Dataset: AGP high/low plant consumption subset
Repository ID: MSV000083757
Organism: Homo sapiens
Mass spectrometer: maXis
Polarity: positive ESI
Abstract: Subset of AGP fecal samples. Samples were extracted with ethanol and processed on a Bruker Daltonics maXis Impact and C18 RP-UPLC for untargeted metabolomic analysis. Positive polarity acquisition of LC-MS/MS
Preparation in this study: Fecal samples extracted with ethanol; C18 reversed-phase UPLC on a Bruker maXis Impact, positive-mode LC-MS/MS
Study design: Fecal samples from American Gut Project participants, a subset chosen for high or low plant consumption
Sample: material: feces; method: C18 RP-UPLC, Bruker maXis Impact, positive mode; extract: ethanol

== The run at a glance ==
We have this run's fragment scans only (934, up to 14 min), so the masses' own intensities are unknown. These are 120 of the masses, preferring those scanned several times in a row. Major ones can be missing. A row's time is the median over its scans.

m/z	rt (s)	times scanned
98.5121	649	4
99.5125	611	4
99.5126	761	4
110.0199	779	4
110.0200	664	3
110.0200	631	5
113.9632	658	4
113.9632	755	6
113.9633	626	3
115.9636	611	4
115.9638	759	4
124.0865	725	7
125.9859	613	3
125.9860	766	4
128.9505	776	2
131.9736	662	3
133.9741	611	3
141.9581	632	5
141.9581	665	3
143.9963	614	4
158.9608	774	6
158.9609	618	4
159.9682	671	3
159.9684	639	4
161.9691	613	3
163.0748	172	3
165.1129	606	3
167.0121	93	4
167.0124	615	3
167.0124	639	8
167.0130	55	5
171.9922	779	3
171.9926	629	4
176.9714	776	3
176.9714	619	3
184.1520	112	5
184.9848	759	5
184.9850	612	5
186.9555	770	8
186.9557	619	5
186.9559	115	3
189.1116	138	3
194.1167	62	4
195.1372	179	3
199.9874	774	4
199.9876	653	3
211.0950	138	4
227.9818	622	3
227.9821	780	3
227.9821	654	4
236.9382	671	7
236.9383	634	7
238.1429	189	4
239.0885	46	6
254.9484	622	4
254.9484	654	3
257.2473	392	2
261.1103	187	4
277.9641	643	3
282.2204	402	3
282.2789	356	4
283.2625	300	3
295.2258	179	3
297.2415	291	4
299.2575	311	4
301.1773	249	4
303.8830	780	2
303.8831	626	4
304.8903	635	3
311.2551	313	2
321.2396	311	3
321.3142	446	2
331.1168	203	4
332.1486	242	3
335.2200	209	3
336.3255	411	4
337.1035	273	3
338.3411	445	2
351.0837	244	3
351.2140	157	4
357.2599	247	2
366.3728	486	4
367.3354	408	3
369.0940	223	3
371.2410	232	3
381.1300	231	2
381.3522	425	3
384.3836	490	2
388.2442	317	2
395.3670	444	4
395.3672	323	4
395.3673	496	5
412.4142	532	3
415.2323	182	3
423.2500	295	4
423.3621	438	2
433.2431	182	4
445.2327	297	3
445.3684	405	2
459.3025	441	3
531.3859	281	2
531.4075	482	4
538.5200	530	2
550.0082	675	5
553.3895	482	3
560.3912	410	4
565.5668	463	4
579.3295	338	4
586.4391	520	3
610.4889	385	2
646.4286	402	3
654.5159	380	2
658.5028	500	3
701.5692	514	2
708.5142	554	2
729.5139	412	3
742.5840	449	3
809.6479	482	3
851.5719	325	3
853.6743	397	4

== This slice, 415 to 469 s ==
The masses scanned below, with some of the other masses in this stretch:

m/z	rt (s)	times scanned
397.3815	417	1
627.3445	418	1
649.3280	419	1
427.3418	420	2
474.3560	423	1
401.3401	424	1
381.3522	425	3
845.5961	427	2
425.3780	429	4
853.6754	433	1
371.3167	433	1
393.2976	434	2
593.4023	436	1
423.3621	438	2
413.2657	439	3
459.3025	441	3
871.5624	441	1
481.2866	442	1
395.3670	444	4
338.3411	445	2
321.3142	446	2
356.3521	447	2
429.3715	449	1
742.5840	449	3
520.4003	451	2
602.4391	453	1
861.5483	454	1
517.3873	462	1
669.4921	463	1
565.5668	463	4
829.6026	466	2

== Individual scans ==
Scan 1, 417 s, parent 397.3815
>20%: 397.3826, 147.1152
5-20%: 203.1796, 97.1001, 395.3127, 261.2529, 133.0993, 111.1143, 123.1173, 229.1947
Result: Ion formula probably C29H49+.

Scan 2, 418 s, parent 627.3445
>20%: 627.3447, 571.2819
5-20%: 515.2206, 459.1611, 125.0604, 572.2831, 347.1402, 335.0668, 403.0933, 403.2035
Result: Likely formula C36H51O7P ([M+H]+, ion C36H52O7P+). Confidence 0.79.
Fragment ions:
- 125.0604: C7H9O2+
- 335.0668: C16H16O6P+
- 347.1402: C19H24O4P+
- 403.0933: C20H20O7P+
- 403.2035: C23H32O4P+
- 515.2206: C28H36O7P+
- 571.2819: C32H44O7P+ (C4H8 lost)
- 627.3447: C36H52O7P+ precursor

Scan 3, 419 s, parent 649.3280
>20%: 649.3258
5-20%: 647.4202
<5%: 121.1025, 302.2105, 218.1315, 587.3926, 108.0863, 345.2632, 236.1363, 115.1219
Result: Elutes with scan 2, and the two masses fit one molecule, C36H51O7P, as [M+H]+ there and [M+Na]+ here. That would make the ion C36H51NaO7P+.

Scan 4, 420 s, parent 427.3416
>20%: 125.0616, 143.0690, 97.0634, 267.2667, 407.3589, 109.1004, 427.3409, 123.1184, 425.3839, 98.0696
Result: Ion formula probably C25H47O5+. This scan alone may not settle the call. Much of the strong signal is not assigned to this ion.

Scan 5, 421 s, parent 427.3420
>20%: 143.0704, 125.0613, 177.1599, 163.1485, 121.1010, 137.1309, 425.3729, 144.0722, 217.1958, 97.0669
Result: Ion formula probably C25H47O5+. Much of the strong signal is not assigned to this ion.

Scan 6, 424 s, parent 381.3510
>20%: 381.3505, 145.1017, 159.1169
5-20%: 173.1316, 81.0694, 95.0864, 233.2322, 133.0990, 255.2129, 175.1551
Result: Ion formula probably C28H45+.

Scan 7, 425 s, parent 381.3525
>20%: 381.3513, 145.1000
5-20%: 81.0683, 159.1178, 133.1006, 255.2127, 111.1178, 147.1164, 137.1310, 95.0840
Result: Ion formula probably C28H45+. This scan alone may not settle the call.

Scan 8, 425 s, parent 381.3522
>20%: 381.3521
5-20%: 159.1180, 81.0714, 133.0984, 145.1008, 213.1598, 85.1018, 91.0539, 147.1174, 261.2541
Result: Ion formula probably C28H45+. This scan alone may not settle the call.

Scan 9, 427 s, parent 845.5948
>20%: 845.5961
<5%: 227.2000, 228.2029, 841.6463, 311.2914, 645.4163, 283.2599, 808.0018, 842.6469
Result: Tentatively CCCCCCCCCCCC(=O)OCCOCCOCCOCCOCCOCCOCCOCCOCCOCCOC(=O)CCCCCCCCCCC or a related isomer (C44H86O13, [M+Na]+).

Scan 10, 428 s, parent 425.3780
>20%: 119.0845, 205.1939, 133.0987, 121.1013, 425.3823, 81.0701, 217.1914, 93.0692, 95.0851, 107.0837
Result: Formula: undetermined. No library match.

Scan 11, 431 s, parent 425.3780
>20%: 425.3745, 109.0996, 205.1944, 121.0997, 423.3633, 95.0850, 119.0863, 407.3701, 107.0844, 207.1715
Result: Ion formula C30H49O+; adduct and structure open.

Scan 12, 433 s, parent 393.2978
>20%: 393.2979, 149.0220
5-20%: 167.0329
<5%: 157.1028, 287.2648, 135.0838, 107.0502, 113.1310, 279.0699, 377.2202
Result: Ion formula probably C22H42NaO4+. This scan alone may not settle the call.

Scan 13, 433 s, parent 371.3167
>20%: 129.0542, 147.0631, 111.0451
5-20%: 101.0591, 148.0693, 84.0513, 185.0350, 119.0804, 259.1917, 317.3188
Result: Likely Di(2-ethylhexyl) adipate, CCCCC(CC)COC(=O)CCCCC(=O)OCC(CC)CCCC (C22H42O4, [M+H]+). This scan alone may not settle the call. Confidence 0.77.
Fragment ions:
- 101.0591: C5H9O2+
- 129.0542: C6H9O3+
Candidates for C22H42O4 [M+H]+, with the chance of each:
- Di(2-ethylhexyl) adipate, CCCCC(CC)COC(=O)CCCCC(=O)OCC(CC)CCCC (0.77)
- none of these (0.23)

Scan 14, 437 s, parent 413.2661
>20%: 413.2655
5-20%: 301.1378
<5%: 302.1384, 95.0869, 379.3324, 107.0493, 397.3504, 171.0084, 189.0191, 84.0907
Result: Ion formula C24H38NaO4+; adduct and structure open.

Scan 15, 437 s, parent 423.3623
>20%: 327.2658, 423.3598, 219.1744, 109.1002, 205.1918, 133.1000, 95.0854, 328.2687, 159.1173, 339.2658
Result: Ion formula probably C30H47O+. Confidence 0.83.
Fragment ions:
- 95.0854: C7H11+
- 109.1002: C8H13+
- 133.1000: C10H13+
- 159.1173: C12H15+
- 219.1744: C15H23O+
- 327.2658: C23H35O+ (C7H12 lost)
- 339.2658: C24H35O+ (C6H12 lost)
- 423.3598: C30H47O+ precursor

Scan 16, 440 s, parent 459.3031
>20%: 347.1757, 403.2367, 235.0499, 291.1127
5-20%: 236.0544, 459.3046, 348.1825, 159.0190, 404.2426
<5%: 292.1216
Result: Likely formula C28H43O3P ([M+H]+, ion C28H44O3P+). Confidence 0.89.
Fragment ions:
- 291.1127: C16H20O3P+
- 347.1757: C20H28O3P+
- 348.1825: C20H29O3P+•
- 403.2367: C24H36O3P+ (C4H8 lost)
- 459.3046: C28H44O3P+ precursor
Candidates for C28H43O3P [M+H]+, with the chance of each:
- bis(2,4-ditert-butylphenyl) hydrogen phosphite, CC(C)(C)c1ccc(OP(O)Oc2ccc(C(C)(C)C)cc2C(C)(C)C)c(C(C)(C)C)c1 (0.49)
- bis(3,5-ditert-butylphenyl) hydrogen phosphite, CC(C)(C)c1cc(OP(O)Oc2cc(C(C)(C)C)cc(C(C)(C)C)c2)cc(C(C)(C)C)c1 (0.03)
- bis(3,4-ditert-butylphenyl) hydrogen phosphite, CC(C)(C)c1ccc(OP(O)Oc2ccc(C(C)(C)C)c(C(C)(C)C)c2)cc1C(C)(C)C (0.03)
- none of these (0.45)

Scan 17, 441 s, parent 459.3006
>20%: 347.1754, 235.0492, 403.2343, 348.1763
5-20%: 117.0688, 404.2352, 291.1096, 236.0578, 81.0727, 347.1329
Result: Formula: undetermined. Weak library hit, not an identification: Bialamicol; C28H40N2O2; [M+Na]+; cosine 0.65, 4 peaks.

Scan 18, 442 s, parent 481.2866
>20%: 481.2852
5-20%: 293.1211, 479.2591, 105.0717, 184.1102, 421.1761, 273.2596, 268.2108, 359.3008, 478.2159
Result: Ion formula probably C28H43NaO3P+. This ion alone may not settle the call.

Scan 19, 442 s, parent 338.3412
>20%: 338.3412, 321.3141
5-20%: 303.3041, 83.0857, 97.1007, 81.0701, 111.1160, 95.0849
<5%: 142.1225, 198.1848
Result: [M+H]+ of FA 22:1 amide, C22H43NO; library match, given at the level the spectrum supports.
Fragment ions:
- 81.0701: C6H9+
- 83.0857: C6H11+
- 95.0849: C7H11+
- 97.1007: C7H13+
- 111.1160: C8H15+
- 142.1225: C8H16NO+
- 198.1848: C12H24NO+
- 303.3041: C22H39+ (H2O + NH3 lost)
- 321.3141: C22H41O+ (NH3 lost)
- 338.3412: C22H44NO+ precursor

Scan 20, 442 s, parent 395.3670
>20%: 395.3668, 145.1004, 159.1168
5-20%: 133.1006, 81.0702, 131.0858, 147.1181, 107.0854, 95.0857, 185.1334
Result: Ion formula probably C29H47+. Confidence 0.88.
Fragment ions:
- 81.0702: C6H9+
- 95.0857: C7H11+
- 107.0854: C8H11+
- 131.0858: C10H11+
- 133.1006: C10H13+
- 145.1004: C11H13+
- 159.1168: C12H15+
- 395.3668: C29H47+ precursor
Candidates, with the chance of each:
- Ikshusterol, CCC(CCC(C)C1CCC2C3C(O)C=C4CC(O)CCC4(C)C3CCC12C)C(C)C as [M+H-2H2O]+ (0.19)
- Stigmast-4-ene-3,6-diol, CCC(CCC(C)C1CCC2C3CC(O)C4=CC(O)CCC4(C)C3CCC12C)C(C)C as [M+H-2H2O]+ (0.04)
- CCC(CCC(C)C1CCC2C3C=CC4=CC=CCC4(C)C3CCC12C)C(C)C as [M+H]+ (0.04)
- none of these (0.73)

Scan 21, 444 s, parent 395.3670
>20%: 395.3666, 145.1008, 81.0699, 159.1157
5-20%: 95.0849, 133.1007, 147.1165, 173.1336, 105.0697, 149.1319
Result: Ion formula probably C29H47+. Confidence 0.88.
Fragment ions:
- 81.0699: C6H9+
- 95.0849: C7H11+
- 105.0697: C8H9+
- 133.1007: C10H13+
- 145.1008: C11H13+
- 147.1165: C11H15+
- 149.1319: C11H17+
- 159.1157: C12H15+
- 395.3666: C29H47+ precursor
Candidates, with the chance of each:
- Ikshusterol, CCC(CCC(C)C1CCC2C3C(O)C=C4CC(O)CCC4(C)C3CCC12C)C(C)C as [M+H-2H2O]+ (0.19)
- Stigmast-4-ene-3,6-diol, CCC(CCC(C)C1CCC2C3CC(O)C4=CC(O)CCC4(C)C3CCC12C)C(C)C as [M+H-2H2O]+ (0.04)
- CCC(CCC(C)C1CCC2C3C=CC4=CC=CCC4(C)C3CCC12C)C(C)C as [M+H]+ (0.04)
- none of these (0.73)

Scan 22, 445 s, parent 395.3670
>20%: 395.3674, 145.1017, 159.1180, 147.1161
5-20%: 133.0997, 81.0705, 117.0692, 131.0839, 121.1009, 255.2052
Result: Ion formula probably C29H47+. Confidence 0.88.
Fragment ions:
- 81.0705: C6H9+
- 117.0692: C9H9+
- 121.1009: C9H13+
- 145.1017: C11H13+
- 147.1161: C11H15+
- 395.3674: C29H47+ precursor
Candidates, with the chance of each:
- Ikshusterol, CCC(CCC(C)C1CCC2C3C(O)C=C4CC(O)CCC4(C)C3CCC12C)C(C)C as [M+H-2H2O]+ (0.19)
- Stigmast-4-ene-3,6-diol, CCC(CCC(C)C1CCC2C3CC(O)C4=CC(O)CCC4(C)C3CCC12C)C(C)C as [M+H-2H2O]+ (0.04)
- CCC(CCC(C)C1CCC2C3C=CC4=CC=CCC4(C)C3CCC12C)C(C)C as [M+H]+ (0.04)
- none of these (0.73)

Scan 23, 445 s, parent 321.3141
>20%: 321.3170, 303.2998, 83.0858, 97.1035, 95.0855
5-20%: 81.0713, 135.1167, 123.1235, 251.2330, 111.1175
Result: Comes out with scan 19, and the two masses fit one molecule, C22H43NO, as [M+H]+ there and [M+H-NH3]+ here. From this scan alone: Formula: undetermined. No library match.

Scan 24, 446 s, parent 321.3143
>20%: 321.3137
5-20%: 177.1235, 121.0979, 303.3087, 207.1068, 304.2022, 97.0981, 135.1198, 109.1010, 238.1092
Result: Elutes with scan 19, and together they fit one molecule, C22H43NO, as [M+H]+ there and [M+H-NH3]+ here. So this ion is probably C22H41O+.

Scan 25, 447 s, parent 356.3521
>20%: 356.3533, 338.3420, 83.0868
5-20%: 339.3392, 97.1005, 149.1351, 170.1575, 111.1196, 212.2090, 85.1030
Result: Ion formula C22H46NO2+; adduct and structure open.

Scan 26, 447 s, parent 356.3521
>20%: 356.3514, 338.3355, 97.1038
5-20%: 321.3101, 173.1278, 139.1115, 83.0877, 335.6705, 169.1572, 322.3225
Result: Ion formula probably C22H46NO2+.

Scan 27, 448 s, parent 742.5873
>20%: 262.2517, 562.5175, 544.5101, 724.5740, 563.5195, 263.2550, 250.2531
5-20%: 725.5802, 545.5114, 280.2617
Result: Likely formula C42H79NO9 ([M+H]+, ion C42H80NO9+). Confidence 0.97.
Fragment ions:
- 250.2531: C17H32N+
- 262.2517: C18H32N+
- 280.2617: C18H34NO+
- 544.5101: C36H66NO2+
- 562.5175: C36H68NO3+
- 724.5740: C42H78NO8+ (H2O lost)
- 725.5802: C42H79NO8+•

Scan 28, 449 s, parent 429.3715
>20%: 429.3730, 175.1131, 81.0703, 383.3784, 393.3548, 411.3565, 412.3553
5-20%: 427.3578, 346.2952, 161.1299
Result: Ion formula probably C29H49O2+.

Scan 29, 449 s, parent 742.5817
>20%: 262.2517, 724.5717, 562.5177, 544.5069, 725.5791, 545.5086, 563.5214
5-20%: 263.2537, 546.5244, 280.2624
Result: Likely formula C42H79NO9 ([M+H]+, ion C42H80NO9+). Confidence 0.97.
Fragment ions:
- 262.2517: C18H32N+
- 280.2624: C18H34NO+
- 544.5069: C36H66NO2+
- 545.5086: C40H65+
- 546.5244: C36H68NO2+
- 562.5177: C36H68NO3+
- 724.5717: C42H78NO8+ (H2O lost)
- 725.5791: C42H79NO8+•

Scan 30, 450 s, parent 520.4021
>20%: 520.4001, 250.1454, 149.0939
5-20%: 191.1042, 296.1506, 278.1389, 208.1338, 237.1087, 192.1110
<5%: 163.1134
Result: Formula: undetermined. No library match.

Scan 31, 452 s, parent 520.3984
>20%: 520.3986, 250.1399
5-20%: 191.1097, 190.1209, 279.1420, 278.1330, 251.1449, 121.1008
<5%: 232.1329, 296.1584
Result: Formula: undetermined. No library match.

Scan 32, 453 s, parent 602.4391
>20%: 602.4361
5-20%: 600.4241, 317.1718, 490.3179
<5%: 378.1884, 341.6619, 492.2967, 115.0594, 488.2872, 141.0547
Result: Ion formula probably C34H61NNaO6+.

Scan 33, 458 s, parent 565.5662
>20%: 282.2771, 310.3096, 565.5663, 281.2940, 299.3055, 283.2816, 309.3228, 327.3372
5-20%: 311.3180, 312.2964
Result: Tentatively N-[2-(hexadecanoylamino)ethyl]octadecanamide, CCCCCCCCCCCCCCCCCC(=O)NCCNC(=O)CCCCCCCCCCCCCCC or a related isomer (C36H72N2O2, [M+H]+). Confidence 0.63.
Fragment ions:
- 281.2940: C18H37N2+
- 282.2771: C18H36NO+
- 299.3055: C18H39N2O+
- 310.3096: C20H40NO+
- 327.3372: C20H43N2O+
- 565.5663: C36H73N2O2+ precursor

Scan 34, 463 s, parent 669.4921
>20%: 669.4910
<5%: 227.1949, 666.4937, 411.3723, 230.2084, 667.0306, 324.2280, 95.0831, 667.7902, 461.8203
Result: Ion formula probably C36H70NaO9+. This ion alone may not settle the call.

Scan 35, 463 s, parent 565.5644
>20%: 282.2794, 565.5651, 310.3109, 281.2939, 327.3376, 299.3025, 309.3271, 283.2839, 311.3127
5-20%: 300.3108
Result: Tentatively N-[2-(hexadecanoylamino)ethyl]octadecanamide, CCCCCCCCCCCCCCCCCC(=O)NCCNC(=O)CCCCCCCCCCCCCCC or a related isomer (C36H72N2O2, [M+H]+). Confidence 0.63.
Fragment ions:
- 281.2939: C18H37N2+
- 282.2794: C18H36NO+
- 309.3271: C20H41N2+
- 310.3109: C20H40NO+
- 327.3376: C20H43N2O+
- 565.5651: C36H73N2O2+ precursor

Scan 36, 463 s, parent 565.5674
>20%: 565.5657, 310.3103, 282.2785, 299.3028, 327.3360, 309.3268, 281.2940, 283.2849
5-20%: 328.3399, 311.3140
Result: Tentatively N-[2-(hexadecanoylamino)ethyl]octadecanamide, CCCCCCCCCCCCCCCCCC(=O)NCCNC(=O)CCCCCCCCCCCCCCC or a related isomer (C36H72N2O2, [M+H]+). Confidence 0.63.
Fragment ions:
- 281.2940: C18H37N2+
- 282.2785: C18H36NO+
- 309.3268: C20H41N2+
- 310.3103: C20H40NO+
- 327.3360: C20H43N2O+
- 565.5657: C36H73N2O2+ precursor

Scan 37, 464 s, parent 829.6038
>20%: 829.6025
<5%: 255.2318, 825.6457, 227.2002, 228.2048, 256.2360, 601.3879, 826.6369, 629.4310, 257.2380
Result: Ion formula probably C44H86NaO12+. This ion alone may not settle the call.

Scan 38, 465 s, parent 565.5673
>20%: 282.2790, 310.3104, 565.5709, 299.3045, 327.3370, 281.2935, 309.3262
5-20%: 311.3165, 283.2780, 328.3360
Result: Tentative formulas, best first: C36H73N2O2+ 0.38. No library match.

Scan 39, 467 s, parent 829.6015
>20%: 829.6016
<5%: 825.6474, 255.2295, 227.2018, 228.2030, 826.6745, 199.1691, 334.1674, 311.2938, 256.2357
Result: Ion formula probably C44H86NaO12+. This ion alone may not settle the call.

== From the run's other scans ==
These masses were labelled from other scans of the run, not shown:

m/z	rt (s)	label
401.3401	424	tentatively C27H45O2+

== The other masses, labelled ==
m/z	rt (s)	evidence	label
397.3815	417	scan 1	tentatively C29H49+
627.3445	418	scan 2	probably C36H51O7P [M+H]+
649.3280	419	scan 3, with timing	probably [M+Na]+ of the molecule that gives 627.3445 (C36H51O7P)
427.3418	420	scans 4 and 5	tentatively C25H47O5+ (the spectrum may be mixed)
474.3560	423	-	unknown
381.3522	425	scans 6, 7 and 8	tentatively C28H45+
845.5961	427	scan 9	tentatively CCCCCCCCCCCC(=O)OCCOCCOCCOCCOCCOCCOCCOCCOCCOCCOC(=O)CCCCCCCCCCC or an isomer, C44H86O13 [M+Na]+, usually a lab contaminant
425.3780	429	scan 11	probably C30H49O+
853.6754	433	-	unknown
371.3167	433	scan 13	likely Di(2-ethylhexyl) adipate, C22H42O4 [M+H]+, usually a lab contaminant
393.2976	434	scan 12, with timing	probably [M+Na]+ of the molecule that gives 371.3167 (likely Di(2-ethylhexyl) adipate), usually a lab contaminant
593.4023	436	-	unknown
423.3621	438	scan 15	tentatively C30H47O+
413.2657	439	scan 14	probably C24H38NaO4+
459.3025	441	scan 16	probably C28H43O3P [M+H]+
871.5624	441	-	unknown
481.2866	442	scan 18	tentatively C28H43NaO3P+
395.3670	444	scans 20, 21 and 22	tentatively C29H47+
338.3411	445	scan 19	putatively FA 22:1 amide, C22H43NO [M+H]+, usually a lab contaminant
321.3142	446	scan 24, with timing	probably [M+H-NH3]+ of the molecule that gives 338.3411 (putatively FA 22:1 amide), usually a lab contaminant
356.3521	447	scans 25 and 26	probably C22H46NO2+
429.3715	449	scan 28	tentatively C29H49O2+
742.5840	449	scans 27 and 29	probably C42H79NO9 [M+H]+
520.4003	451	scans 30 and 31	unknown
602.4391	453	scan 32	tentatively C34H61NNaO6+
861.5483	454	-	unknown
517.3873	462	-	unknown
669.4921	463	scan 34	tentatively C36H70NaO9+
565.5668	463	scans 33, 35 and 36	tentatively N-[2-(hexadecanoylamino)ethyl]octadecanamide or an isomer, C36H72N2O2 [M+H]+, usually a lab contaminant
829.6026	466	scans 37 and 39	tentatively C44H86NaO12+

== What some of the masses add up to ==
- At 418 s, 2 masses probably come from one molecule, C36H51O7P: 627.3445 [M+H]+ and 649.3280 [M+Na]+.
- At 433 s, 2 masses probably come from one molecule, likely Di(2-ethylhexyl) adipate (C22H42O4), usually a lab contaminant: 371.3167 [M+H]+ and 393.2976 [M+Na]+.
- At 445 s, 2 masses probably come from one molecule, putatively FA 22:1 amide (C22H43NO), usually a lab contaminant: 338.3411 [M+H]+ and 321.3142 [M+H-NH3]+.